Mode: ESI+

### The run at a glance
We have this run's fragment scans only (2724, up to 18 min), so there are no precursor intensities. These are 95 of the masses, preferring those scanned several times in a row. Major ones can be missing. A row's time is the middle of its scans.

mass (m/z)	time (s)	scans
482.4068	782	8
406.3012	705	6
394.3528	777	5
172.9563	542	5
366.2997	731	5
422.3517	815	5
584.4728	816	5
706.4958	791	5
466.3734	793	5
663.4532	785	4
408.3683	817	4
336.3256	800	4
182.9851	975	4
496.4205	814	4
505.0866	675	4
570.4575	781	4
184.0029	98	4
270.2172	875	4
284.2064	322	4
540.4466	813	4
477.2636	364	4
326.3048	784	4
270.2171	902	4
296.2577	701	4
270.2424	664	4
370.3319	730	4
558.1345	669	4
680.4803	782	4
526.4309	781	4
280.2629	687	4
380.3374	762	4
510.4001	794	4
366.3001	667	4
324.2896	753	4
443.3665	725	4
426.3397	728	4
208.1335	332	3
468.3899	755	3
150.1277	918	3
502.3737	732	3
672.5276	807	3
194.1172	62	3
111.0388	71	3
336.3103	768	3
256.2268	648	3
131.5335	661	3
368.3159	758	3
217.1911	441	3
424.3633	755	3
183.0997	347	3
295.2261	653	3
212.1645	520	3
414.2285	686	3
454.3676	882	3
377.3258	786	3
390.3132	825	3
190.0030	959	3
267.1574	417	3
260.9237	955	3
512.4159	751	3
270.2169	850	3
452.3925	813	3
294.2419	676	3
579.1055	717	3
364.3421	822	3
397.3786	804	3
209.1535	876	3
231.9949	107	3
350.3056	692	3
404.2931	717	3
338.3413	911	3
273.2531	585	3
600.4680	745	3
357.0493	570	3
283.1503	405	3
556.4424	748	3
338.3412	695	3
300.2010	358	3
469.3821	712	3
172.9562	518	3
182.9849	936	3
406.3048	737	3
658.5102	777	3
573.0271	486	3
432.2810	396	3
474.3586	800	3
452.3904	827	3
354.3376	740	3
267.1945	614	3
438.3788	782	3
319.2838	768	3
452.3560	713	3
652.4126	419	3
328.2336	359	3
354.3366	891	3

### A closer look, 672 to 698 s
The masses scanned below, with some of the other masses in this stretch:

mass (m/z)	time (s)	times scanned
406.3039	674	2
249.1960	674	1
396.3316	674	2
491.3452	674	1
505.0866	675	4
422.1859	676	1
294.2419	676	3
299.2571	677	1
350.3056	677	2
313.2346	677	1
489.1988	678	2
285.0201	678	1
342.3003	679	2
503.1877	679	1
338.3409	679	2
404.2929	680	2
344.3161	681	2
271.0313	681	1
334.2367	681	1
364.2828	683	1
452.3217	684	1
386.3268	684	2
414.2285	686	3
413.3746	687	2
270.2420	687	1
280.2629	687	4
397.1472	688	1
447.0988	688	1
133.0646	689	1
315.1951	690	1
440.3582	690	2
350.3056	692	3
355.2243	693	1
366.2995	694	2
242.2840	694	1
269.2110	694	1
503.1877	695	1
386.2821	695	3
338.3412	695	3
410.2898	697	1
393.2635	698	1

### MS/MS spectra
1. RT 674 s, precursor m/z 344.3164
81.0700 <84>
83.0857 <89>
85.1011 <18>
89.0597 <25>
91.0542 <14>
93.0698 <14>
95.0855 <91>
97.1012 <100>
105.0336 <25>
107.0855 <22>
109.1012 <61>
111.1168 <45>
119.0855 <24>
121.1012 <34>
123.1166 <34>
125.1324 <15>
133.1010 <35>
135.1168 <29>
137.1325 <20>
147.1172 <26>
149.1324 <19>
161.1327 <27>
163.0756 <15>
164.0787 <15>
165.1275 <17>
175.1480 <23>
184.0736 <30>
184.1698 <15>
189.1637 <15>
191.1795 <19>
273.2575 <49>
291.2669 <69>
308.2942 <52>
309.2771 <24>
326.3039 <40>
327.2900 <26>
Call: The ion is C20H42NO3+.
Fragment ions: 81.0700: C6H9+ | 83.0857: C6H11+ | 85.1011: C6H13+ | 91.0542: C7H7+ | 93.0698: C7H9+ | 95.0855: C7H11+ | 97.1012: C7H13+ | 107.0855: C8H11+ | 109.1012: C8H13+ | 111.1168: C8H15+ | 119.0855: C9H11+ | 121.1012: C9H13+ | 123.1166: C9H15+ | 125.1324: C9H17+ | 133.1010: C10H13+ | 135.1168: C10H15+ | 137.1325: C10H17+ | 147.1172: C11H15+ | 149.1324: C11H17+ | 161.1327: C12H17+ | 165.1275: C11H17O+ | 175.1480: C13H19+ | 184.1698: C11H22NO+ | 189.1637: C14H21+ | 273.2575: C20H33+ | 291.2669: C20H35O+ (2 H2O + NH3 lost) | 308.2942: C20H38NO+ (2 H2O lost) | 309.2771: C20H37O2+ (H2O + NH3 lost) | 326.3039: C20H40NO2+ (H2O lost) | 327.2900: C20H39O3+ (NH3 lost)

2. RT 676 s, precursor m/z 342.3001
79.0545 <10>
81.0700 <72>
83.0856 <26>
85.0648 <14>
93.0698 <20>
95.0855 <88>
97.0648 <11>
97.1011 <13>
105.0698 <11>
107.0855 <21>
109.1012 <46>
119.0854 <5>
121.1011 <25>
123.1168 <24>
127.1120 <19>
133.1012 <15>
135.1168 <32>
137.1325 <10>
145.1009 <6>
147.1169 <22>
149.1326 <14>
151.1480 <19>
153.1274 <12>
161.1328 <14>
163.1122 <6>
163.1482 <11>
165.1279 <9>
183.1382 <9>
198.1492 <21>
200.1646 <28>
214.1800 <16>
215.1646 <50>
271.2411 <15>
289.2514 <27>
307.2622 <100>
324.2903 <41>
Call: The ion is C20H40NO3+.
Fragment ions: 79.0545: C6H7+ | 81.0700: C6H9+ | 83.0856: C6H11+ | 85.0648: C5H9O+ | 93.0698: C7H9+ | 95.0855: C7H11+ | 97.0648: C6H9O+ | 97.1011: C7H13+ | 105.0698: C8H9+ | 107.0855: C8H11+ | 109.1012: C8H13+ | 119.0854: C9H11+ | 121.1011: C9H13+ | 123.1168: C9H15+ | 127.1120: C8H15O+ | 133.1012: C10H13+ | 135.1168: C10H15+ | 137.1325: C10H17+ | 145.1009: C11H13+ | 147.1169: C11H15+ | 149.1326: C11H17+ | 151.1480: C11H19+ | 153.1274: C10H17O+ | 161.1328: C12H17+ | 163.1122: C11H15O+ | 163.1482: C12H19+ | 165.1279: C11H17O+ | 183.1382: C11H19O2+ | 198.1492: C11H20NO2+ | 200.1646: C11H22NO2+ | 214.1800: C12H24NO2+ | 215.1646: C12H23O3+ | 271.2411: C20H31+ | 289.2514: C20H33O+ (2 H2O + NH3 lost) | 307.2622: C20H35O2+ (H2O + NH3 lost) | 324.2903: C20H38NO2+ (H2O lost)

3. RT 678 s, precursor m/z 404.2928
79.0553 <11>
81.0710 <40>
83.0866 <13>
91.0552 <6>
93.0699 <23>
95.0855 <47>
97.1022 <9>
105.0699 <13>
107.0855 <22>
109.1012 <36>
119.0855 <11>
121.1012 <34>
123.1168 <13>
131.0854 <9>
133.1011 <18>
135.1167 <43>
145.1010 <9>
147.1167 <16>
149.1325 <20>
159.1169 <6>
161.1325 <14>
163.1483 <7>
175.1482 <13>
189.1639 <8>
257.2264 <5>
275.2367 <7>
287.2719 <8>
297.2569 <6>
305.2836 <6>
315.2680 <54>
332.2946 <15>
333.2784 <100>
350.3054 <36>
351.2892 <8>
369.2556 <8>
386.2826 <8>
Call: Ranked ion formulas (unconfirmed): C21H43NO4P+, score 0.34. By mass alone: 163.1483 C12H19+, 161.1325 C12H17+, 159.1169 C12H15+, 149.1325 C11H17+, 147.1167 C11H15+, 145.1010 C11H13+, 135.1167 C10H15+, 133.1011 C10H13+, 131.0854 C10H11+, 123.1168 C9H15+, 121.1012 C9H13+, 119.0855 C9H11+, 109.1012 C8H13+, 107.0855 C8H11+, 105.0699 C8H9+, 95.0855 C7H11+, 93.0699 C7H9+.

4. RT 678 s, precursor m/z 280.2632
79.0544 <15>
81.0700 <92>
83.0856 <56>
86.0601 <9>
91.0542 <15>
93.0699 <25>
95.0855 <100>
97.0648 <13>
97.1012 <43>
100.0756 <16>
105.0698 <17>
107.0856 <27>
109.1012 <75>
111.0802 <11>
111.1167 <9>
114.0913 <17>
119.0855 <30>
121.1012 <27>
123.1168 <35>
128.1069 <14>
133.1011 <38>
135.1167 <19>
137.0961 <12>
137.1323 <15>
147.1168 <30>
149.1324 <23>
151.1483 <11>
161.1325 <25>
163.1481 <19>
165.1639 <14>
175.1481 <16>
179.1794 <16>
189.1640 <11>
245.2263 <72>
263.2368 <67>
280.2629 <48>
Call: The ion is C18H34NO+.
Fragment ions: 79.0544: C6H7+ | 81.0700: C6H9+ | 83.0856: C6H11+ | 86.0601: C4H8NO+ | 91.0542: C7H7+ | 93.0699: C7H9+ | 95.0855: C7H11+ | 97.0648: C6H9O+ | 97.1012: C7H13+ | 100.0756: C5H10NO+ | 105.0698: C8H9+ | 107.0856: C8H11+ | 109.1012: C8H13+ | 111.0802: C7H11O+ | 111.1167: C8H15+ | 114.0913: C6H12NO+ | 119.0855: C9H11+ | 121.1012: C9H13+ | 123.1168: C9H15+ | 128.1069: C7H14NO+ | 133.1011: C10H13+ | 135.1167: C10H15+ | 137.0961: C9H13O+ | 137.1323: C10H17+ | 147.1168: C11H15+ | 149.1324: C11H17+ | 151.1483: C11H19+ | 163.1481: C12H19+ | 165.1639: C12H21+ | 179.1794: C13H23+ | 245.2263: C18H29+ (H2O + NH3 lost) | 263.2368: C18H31O+ (NH3 lost) | 280.2629: C18H34NO+ (precursor)

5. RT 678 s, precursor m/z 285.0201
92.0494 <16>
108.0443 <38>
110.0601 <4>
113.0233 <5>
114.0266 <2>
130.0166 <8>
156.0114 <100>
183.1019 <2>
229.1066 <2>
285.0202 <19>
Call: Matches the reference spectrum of Sulfachloropyridazine. Formula C10H9ClN4O2S, ion [M+H]+, structure Nc1ccc(S(=O)(=O)Nc2ccc(Cl)nn2)cc1.
Fragment ions: 92.0494: C6H6N+ from *c1ccc(N)cc1 | 108.0443: C6H6NO+ | 110.0601: C6H8NO+ | 130.0166: C4H5ClN3+ from *Nc1ccc(Cl)nn1 | 156.0114: C6H6NO2S+ from *S(=O)(=O)c1ccc(N)cc1 | 285.0202: C10H10ClN4O2S+ (precursor)

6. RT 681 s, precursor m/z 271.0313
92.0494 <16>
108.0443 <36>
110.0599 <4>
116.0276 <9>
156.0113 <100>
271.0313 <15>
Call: Putatively sulfamethizole (C9H10N4O2S2, [M+H]+): Cc1nnc(NS(=O)(=O)c2ccc(N)cc2)s1.
Fragment ions: 92.0494: C6H6N+ from *c1ccc(N)cc1 | 108.0443: C6H6NO+ | 110.0599: C6H8NO+ | 116.0276: C3H6N3S+ | 156.0113: C6H6NO2S+ from *S(=O)(=O)c1ccc(N)cc1 | 271.0313: C9H11N4O2S2+ (precursor)

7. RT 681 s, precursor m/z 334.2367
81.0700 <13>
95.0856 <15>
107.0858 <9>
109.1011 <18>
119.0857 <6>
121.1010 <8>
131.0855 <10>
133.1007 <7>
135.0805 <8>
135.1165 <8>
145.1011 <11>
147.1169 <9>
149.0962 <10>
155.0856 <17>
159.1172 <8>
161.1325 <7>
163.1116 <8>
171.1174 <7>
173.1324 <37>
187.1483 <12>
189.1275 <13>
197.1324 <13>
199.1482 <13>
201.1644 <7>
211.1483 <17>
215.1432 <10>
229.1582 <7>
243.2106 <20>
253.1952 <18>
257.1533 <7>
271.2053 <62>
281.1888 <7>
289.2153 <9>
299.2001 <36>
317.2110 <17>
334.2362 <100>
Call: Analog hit: parthenolide | C=C1C(=O)OC2C1CCC(C)=CCCC1(C)OC21 | [M+NH4]+ | delta +68.0626 | +C5H8. 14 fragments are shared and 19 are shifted. So [M+NH4]+ of C20H28O3. The formula is firmer than the structure.
Fragment ions: 81.0700: C6H9+ | 95.0856: C7H11+ | 107.0858: C8H11+ | 109.1011: C8H13+ | 119.0857: C9H11+ | 121.1010: C9H13+ | 131.0855: C10H11+ | 133.1007: C10H13+ | 135.1165: C10H15+ | 145.1011: C11H13+ | 147.1169: C11H15+ | 155.0856: C12H11+ | 159.1172: C12H15+ | 161.1325: C12H17+ | 163.1116: C11H15O+ | 171.1174: C13H15+ | 173.1324: C13H17+ | 187.1483: C14H19+ | 189.1275: C13H17O+ | 199.1482: C15H19+ | 201.1644: C15H21+ | 215.1432: C15H19O+ | 229.1582: C16H21O+ | 243.2106: C18H27+ (C2H5NO3 lost) | 253.1952: C19H25+ | 257.1533: C17H21O2+ | 271.2053: C19H27O+ (CH5NO2 lost) | 281.1888: C20H25O+ (2 H2O + NH3 lost) | 299.2001: C20H27O2+ (H2O + NH3 lost) | 317.2110: C20H29O3+ (NH3 lost) | 334.2362: C20H32NO3+ (precursor)

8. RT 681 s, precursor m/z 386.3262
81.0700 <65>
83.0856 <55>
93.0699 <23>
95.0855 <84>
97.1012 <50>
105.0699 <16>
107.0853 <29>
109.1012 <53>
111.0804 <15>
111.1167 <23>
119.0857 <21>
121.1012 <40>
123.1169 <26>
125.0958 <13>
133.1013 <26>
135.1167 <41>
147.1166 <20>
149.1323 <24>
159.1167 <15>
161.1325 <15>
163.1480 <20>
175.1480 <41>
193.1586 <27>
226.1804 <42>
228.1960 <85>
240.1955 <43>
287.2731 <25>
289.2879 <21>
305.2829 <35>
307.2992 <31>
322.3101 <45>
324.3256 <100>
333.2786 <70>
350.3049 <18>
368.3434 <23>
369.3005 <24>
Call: The ion is C22H44NO4+.
Fragment ions: 81.0700: C6H9+ | 83.0856: C6H11+ | 93.0699: C7H9+ | 95.0855: C7H11+ | 97.1012: C7H13+ | 105.0699: C8H9+ | 107.0853: C8H11+ | 109.1012: C8H13+ | 111.0804: C7H11O+ | 111.1167: C8H15+ | 119.0857: C9H11+ | 121.1012: C9H13+ | 123.1169: C9H15+ | 125.0958: C8H13O+ | 133.1013: C10H13+ | 135.1167: C10H15+ | 147.1166: C11H15+ | 149.1323: C11H17+ | 159.1167: C12H15+ | 161.1325: C12H17+ | 163.1480: C12H19+ | 175.1480: C13H19+ | 193.1586: C13H21O+ | 226.1804: C13H24NO2+ | 228.1960: C13H26NO2+ | 240.1955: C14H26NO2+ | 287.2731: C21H35+ | 289.2879: C21H37+ | 305.2829: C21H37O+ | 307.2992: C21H39O+ (CH5NO3 lost) | 322.3101: C21H40NO+ (CH2O2 + H2O lost) | 324.3256: C21H42NO+ (CH2O3 lost) | 333.2786: C22H37O2+ (2 H2O + NH3 lost) | 350.3049: C22H40NO2+ (2 H2O lost) | 369.3005: C22H41O4+ (NH3 lost)

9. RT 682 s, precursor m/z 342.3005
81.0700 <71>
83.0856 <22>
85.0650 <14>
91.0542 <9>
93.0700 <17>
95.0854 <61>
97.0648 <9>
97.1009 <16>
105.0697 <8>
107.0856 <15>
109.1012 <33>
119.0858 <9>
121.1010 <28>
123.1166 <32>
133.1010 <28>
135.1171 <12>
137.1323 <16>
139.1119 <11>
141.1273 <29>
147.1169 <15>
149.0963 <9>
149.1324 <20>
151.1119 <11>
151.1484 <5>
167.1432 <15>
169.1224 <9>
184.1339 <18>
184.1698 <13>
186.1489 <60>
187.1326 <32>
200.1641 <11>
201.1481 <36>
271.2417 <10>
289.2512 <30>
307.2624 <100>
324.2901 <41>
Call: The ion is C20H40NO3+.
Fragment ions: 81.0700: C6H9+ | 83.0856: C6H11+ | 85.0650: C5H9O+ | 91.0542: C7H7+ | 93.0700: C7H9+ | 95.0854: C7H11+ | 97.0648: C6H9O+ | 97.1009: C7H13+ | 105.0697: C8H9+ | 107.0856: C8H11+ | 109.1012: C8H13+ | 119.0858: C9H11+ | 121.1010: C9H13+ | 123.1166: C9H15+ | 133.1010: C10H13+ | 135.1171: C10H15+ | 137.1323: C10H17+ | 139.1119: C9H15O+ | 141.1273: C9H17O+ | 147.1169: C11H15+ | 149.0963: C10H13O+ | 149.1324: C11H17+ | 151.1119: C10H15O+ | 151.1484: C11H19+ | 167.1432: C11H19O+ | 169.1224: C10H17O2+ | 184.1339: C10H18NO2+ | 184.1698: C11H22NO+ | 186.1489: C10H20NO2+ | 187.1326: C10H19O3+ | 200.1641: C11H22NO2+ | 201.1481: C11H21O3+ | 271.2417: C20H31+ | 289.2512: C20H33O+ (2 H2O + NH3 lost) | 307.2624: C20H35O2+ (H2O + NH3 lost) | 324.2901: C20H38NO2+ (H2O lost)

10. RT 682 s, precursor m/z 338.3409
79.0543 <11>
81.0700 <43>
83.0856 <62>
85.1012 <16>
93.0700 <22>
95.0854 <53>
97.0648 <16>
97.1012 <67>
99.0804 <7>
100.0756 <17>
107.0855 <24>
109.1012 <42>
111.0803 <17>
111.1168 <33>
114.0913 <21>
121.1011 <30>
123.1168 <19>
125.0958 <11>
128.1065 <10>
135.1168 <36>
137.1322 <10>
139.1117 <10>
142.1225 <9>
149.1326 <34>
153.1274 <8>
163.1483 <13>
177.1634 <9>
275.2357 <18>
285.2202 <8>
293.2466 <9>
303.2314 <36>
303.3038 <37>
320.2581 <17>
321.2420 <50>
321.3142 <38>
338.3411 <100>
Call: [M+H]+ of C22H43NO. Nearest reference: FA 22:1 amide; the fit is partial.
Fragment ions: 81.0700: C6H9+ | 83.0856: C6H11+ | 85.1012: C6H13+ | 93.0700: C7H9+ | 95.0854: C7H11+ | 97.0648: C6H9O+ | 97.1012: C7H13+ | 100.0756: C5H10NO+ | 107.0855: C8H11+ | 109.1012: C8H13+ | 111.0803: C7H11O+ | 111.1168: C8H15+ | 114.0913: C6H12NO+ | 121.1011: C9H13+ | 123.1168: C9H15+ | 125.0958: C8H13O+ | 128.1065: C7H14NO+ | 135.1168: C10H15+ | 137.1322: C10H17+ | 139.1117: C9H15O+ | 142.1225: C8H16NO+ | 149.1326: C11H17+ | 153.1274: C10H17O+ | 163.1483: C12H19+ | 177.1634: C13H21+ | 303.3038: C22H39+ (H2O + NH3 lost) | 321.3142: C22H41O+ (NH3 lost) | 338.3411: C22H44NO+ (precursor)

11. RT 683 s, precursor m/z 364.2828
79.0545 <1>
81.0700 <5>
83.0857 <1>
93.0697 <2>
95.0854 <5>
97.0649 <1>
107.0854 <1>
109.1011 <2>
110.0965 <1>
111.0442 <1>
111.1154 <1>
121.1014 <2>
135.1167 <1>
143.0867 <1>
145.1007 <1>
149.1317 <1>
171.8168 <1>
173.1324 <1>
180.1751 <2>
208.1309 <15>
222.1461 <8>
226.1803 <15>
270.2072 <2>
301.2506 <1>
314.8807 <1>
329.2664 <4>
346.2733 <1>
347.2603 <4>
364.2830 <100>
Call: By mass alone: 173.1324 C13H17+, 149.1317 C11H17+, 145.1007 C11H13+, 135.1167 C10H15+, 121.1014 C9H13+, 111.0442 C6H7O2+, 109.1011 C8H13+, 107.0854 C8H11+, 97.0649 C6H9O+, 95.0854 C7H11+, 93.0697 C7H9+, 83.0857 C6H11+, 81.0700 C6H9+, 79.0545 C6H7+.

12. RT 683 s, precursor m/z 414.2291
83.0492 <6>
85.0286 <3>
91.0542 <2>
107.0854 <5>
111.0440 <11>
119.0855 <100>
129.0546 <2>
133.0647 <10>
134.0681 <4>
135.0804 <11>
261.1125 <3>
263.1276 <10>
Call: The ion is C24H32NO5+.
Fragment ions: 83.0492: C5H7O+ | 107.0854: C8H11+ | 111.0440: C6H7O2+ | 119.0855: C9H11+ | 133.0647: C9H9O+ | 135.0804: C9H11O+ | 263.1276: C15H19O4+

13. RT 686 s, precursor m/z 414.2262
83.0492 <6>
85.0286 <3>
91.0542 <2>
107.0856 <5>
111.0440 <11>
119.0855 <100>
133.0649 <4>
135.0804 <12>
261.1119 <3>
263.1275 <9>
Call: The ion is C24H32NO5+.
Fragment ions: 83.0492: C5H7O+ | 107.0856: C8H11+ | 111.0440: C6H7O2+ | 119.0855: C9H11+ | 135.0804: C9H11O+ | 263.1275: C15H19O4+

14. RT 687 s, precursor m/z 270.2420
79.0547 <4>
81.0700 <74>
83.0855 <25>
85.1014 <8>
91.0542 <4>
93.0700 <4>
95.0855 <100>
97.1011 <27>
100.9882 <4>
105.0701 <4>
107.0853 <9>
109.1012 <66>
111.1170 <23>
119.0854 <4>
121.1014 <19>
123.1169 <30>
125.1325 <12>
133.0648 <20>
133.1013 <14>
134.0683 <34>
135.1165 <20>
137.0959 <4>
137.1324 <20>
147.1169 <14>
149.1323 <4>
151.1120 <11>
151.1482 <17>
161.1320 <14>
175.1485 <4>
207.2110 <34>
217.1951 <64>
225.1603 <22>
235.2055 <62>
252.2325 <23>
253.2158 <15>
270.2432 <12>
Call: The ion is C16H32NO2+.
Fragment ions: 79.0547: C6H7+ | 81.0700: C6H9+ | 83.0855: C6H11+ | 85.1014: C6H13+ | 95.0855: C7H11+ | 97.1011: C7H13+ | 107.0853: C8H11+ | 109.1012: C8H13+ | 111.1170: C8H15+ | 119.0854: C9H11+ | 121.1014: C9H13+ | 123.1169: C9H15+ | 125.1325: C9H17+ | 133.1013: C10H13+ | 135.1165: C10H15+ | 137.1324: C10H17+ | 147.1169: C11H15+ | 151.1482: C11H19+ | 207.2110: C15H27+ (CH5NO2 lost) | 217.1951: C16H25+ (2 H2O + NH3 lost) | 235.2055: C16H27O+ (H2O + NH3 lost) | 252.2325: C16H30NO+ (H2O lost) | 253.2158: C16H29O2+ (NH3 lost) | 270.2432: C16H32NO2+ (precursor)

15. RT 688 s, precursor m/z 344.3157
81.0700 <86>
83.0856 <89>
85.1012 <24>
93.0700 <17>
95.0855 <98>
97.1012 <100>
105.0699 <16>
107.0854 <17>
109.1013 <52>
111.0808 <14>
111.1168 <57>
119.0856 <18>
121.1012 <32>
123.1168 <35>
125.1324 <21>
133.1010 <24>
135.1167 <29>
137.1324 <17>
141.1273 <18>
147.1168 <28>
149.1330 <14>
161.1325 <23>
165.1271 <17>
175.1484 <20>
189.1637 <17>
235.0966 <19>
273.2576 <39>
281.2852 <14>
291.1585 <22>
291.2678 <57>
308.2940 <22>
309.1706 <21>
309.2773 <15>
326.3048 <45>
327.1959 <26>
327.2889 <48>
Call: The ion is C20H42NO3+.
Fragment ions: 81.0700: C6H9+ | 83.0856: C6H11+ | 85.1012: C6H13+ | 93.0700: C7H9+ | 95.0855: C7H11+ | 97.1012: C7H13+ | 105.0699: C8H9+ | 107.0854: C8H11+ | 109.1013: C8H13+ | 111.0808: C7H11O+ | 111.1168: C8H15+ | 119.0856: C9H11+ | 121.1012: C9H13+ | 123.1168: C9H15+ | 125.1324: C9H17+ | 133.1010: C10H13+ | 135.1167: C10H15+ | 137.1324: C10H17+ | 141.1273: C9H17O+ | 147.1168: C11H15+ | 149.1330: C11H17+ | 161.1325: C12H17+ | 165.1271: C11H17O+ | 175.1484: C13H19+ | 189.1637: C14H21+ | 273.2576: C20H33+ | 281.2852: C19H37O+ (CH5NO2 lost) | 291.2678: C20H35O+ (2 H2O + NH3 lost) | 308.2940: C20H38NO+ (2 H2O lost) | 309.2773: C20H37O2+ (H2O + NH3 lost) | 326.3048: C20H40NO2+ (H2O lost) | 327.2889: C20H39O3+ (NH3 lost)

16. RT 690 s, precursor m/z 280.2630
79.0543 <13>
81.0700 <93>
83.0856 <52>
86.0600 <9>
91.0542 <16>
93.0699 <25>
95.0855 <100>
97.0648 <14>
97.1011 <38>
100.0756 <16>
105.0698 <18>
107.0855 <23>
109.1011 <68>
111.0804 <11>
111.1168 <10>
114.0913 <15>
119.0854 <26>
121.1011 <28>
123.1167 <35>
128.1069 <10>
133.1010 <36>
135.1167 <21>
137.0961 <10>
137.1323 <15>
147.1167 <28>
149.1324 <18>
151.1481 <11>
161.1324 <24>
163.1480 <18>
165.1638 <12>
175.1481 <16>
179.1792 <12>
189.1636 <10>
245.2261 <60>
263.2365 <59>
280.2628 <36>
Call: The ion is C18H34NO+.
Fragment ions: 79.0543: C6H7+ | 81.0700: C6H9+ | 83.0856: C6H11+ | 86.0600: C4H8NO+ | 91.0542: C7H7+ | 93.0699: C7H9+ | 95.0855: C7H11+ | 97.0648: C6H9O+ | 97.1011: C7H13+ | 100.0756: C5H10NO+ | 105.0698: C8H9+ | 107.0855: C8H11+ | 109.1011: C8H13+ | 111.0804: C7H11O+ | 111.1168: C8H15+ | 114.0913: C6H12NO+ | 119.0854: C9H11+ | 121.1011: C9H13+ | 123.1167: C9H15+ | 128.1069: C7H14NO+ | 133.1010: C10H13+ | 135.1167: C10H15+ | 137.0961: C9H13O+ | 137.1323: C10H17+ | 147.1167: C11H15+ | 149.1324: C11H17+ | 151.1481: C11H19+ | 163.1480: C12H19+ | 165.1638: C12H21+ | 179.1792: C13H23+ | 245.2261: C18H29+ (H2O + NH3 lost) | 263.2365: C18H31O+ (NH3 lost) | 280.2628: C18H34NO+ (precursor)

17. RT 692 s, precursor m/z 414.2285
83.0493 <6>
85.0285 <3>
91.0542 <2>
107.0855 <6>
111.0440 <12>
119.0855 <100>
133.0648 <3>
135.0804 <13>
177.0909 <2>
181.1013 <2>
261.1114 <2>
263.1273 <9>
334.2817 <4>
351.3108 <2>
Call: The ion is C24H32NO5+.
Fragment ions: 83.0493: C5H7O+ | 107.0855: C8H11+ | 111.0440: C6H7O2+ | 119.0855: C9H11+ | 135.0804: C9H11O+ | 263.1273: C15H19O4+

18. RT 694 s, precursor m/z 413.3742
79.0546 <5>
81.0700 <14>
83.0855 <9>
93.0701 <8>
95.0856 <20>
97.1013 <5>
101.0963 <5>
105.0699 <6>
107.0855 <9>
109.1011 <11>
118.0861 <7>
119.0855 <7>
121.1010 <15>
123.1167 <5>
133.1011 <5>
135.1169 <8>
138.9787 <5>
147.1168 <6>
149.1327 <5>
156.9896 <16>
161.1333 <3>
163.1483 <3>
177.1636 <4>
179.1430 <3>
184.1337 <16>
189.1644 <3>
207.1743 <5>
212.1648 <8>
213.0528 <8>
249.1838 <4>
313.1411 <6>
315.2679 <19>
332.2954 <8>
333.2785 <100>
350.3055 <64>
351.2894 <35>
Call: Ranked ion formulas (unconfirmed): C24H49N2O3+, score 0.11. By mass alone: 149.1327 C11H17+, 147.1168 C11H15+, 135.1169 C10H15+, 133.1011 C10H13+, 121.1010 C9H13+, 119.0855 C9H11+, 118.0861 C5H12NO2+, 109.1011 C8H13+, 107.0855 C8H11+, 105.0699 C8H9+, 101.0963 C6H13O+, 97.1013 C7H13+, 95.0856 C7H11+, 93.0701 C7H9+, 83.0855 C6H11+, 81.0700 C6H9+, 79.0546 C6H7+.

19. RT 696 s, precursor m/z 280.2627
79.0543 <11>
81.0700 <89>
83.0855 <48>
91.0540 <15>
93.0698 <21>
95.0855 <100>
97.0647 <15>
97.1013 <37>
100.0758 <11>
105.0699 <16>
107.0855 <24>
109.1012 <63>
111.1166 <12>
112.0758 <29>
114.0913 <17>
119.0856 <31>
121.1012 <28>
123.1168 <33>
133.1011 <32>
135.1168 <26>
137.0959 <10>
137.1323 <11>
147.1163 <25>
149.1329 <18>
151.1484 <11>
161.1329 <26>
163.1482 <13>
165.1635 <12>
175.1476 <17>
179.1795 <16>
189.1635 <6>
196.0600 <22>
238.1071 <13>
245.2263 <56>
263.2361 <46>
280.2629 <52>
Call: The ion is C18H34NO+.
Fragment ions: 79.0543: C6H7+ | 81.0700: C6H9+ | 83.0855: C6H11+ | 91.0540: C7H7+ | 93.0698: C7H9+ | 95.0855: C7H11+ | 97.0647: C6H9O+ | 97.1013: C7H13+ | 100.0758: C5H10NO+ | 105.0699: C8H9+ | 107.0855: C8H11+ | 109.1012: C8H13+ | 111.1166: C8H15+ | 112.0758: C6H10NO+ | 114.0913: C6H12NO+ | 119.0856: C9H11+ | 121.1012: C9H13+ | 123.1168: C9H15+ | 133.1011: C10H13+ | 135.1168: C10H15+ | 137.0959: C9H13O+ | 137.1323: C10H17+ | 147.1163: C11H15+ | 149.1329: C11H17+ | 151.1484: C11H19+ | 163.1482: C12H19+ | 165.1635: C12H21+ | 179.1795: C13H23+ | 245.2263: C18H29+ (H2O + NH3 lost) | 263.2361: C18H31O+ (NH3 lost) | 280.2629: C18H34NO+ (precursor)

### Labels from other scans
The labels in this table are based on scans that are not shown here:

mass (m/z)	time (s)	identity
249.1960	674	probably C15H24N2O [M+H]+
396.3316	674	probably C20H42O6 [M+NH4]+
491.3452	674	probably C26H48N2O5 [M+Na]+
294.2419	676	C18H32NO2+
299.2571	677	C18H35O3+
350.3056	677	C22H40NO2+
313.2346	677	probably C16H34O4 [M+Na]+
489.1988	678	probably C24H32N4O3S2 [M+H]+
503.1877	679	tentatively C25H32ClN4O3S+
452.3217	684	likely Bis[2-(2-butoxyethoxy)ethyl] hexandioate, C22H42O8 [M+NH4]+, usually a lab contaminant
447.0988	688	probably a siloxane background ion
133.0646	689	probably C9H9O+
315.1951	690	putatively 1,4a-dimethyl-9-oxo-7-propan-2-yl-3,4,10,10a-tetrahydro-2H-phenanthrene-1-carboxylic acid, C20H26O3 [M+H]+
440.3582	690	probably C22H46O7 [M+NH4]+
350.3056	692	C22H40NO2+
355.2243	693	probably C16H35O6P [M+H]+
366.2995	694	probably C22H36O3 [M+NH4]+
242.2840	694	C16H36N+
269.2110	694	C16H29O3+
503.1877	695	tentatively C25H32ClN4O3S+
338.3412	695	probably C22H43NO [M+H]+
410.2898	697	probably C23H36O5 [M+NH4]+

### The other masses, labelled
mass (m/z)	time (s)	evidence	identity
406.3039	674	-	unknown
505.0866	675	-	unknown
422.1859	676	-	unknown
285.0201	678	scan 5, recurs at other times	putatively Sulfachloropyridazine, C10H9ClN4O2S [M+H]+, often an added standard (perhaps background, or a peak's tail)
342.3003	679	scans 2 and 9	C20H40NO3+
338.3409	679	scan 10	tentatively FA 22:1 amide or an isomer, C22H43NO [M+H]+, usually a lab contaminant
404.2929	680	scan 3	unknown
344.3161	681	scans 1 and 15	C20H42NO3+
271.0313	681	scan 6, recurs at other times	putatively sulfamethizole, C9H10N4O2S2 [M+H]+, often an added standard (perhaps background, or a peak's tail)
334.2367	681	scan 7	probably C20H28O3 [M+NH4]+
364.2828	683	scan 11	unknown
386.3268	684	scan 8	C22H44NO4+
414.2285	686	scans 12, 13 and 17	C24H32NO5+
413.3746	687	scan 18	unknown
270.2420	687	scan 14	C16H32NO2+
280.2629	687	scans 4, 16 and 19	C18H34NO+
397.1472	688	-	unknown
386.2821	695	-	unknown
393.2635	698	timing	probably [M+H]+ of the molecule that gives 410.2898 (C23H36O5)

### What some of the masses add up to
- At 697 s, 2 masses probably come from one molecule, C23H36O5: 410.2898 [M+NH4]+ and 393.2635 [M+H]+.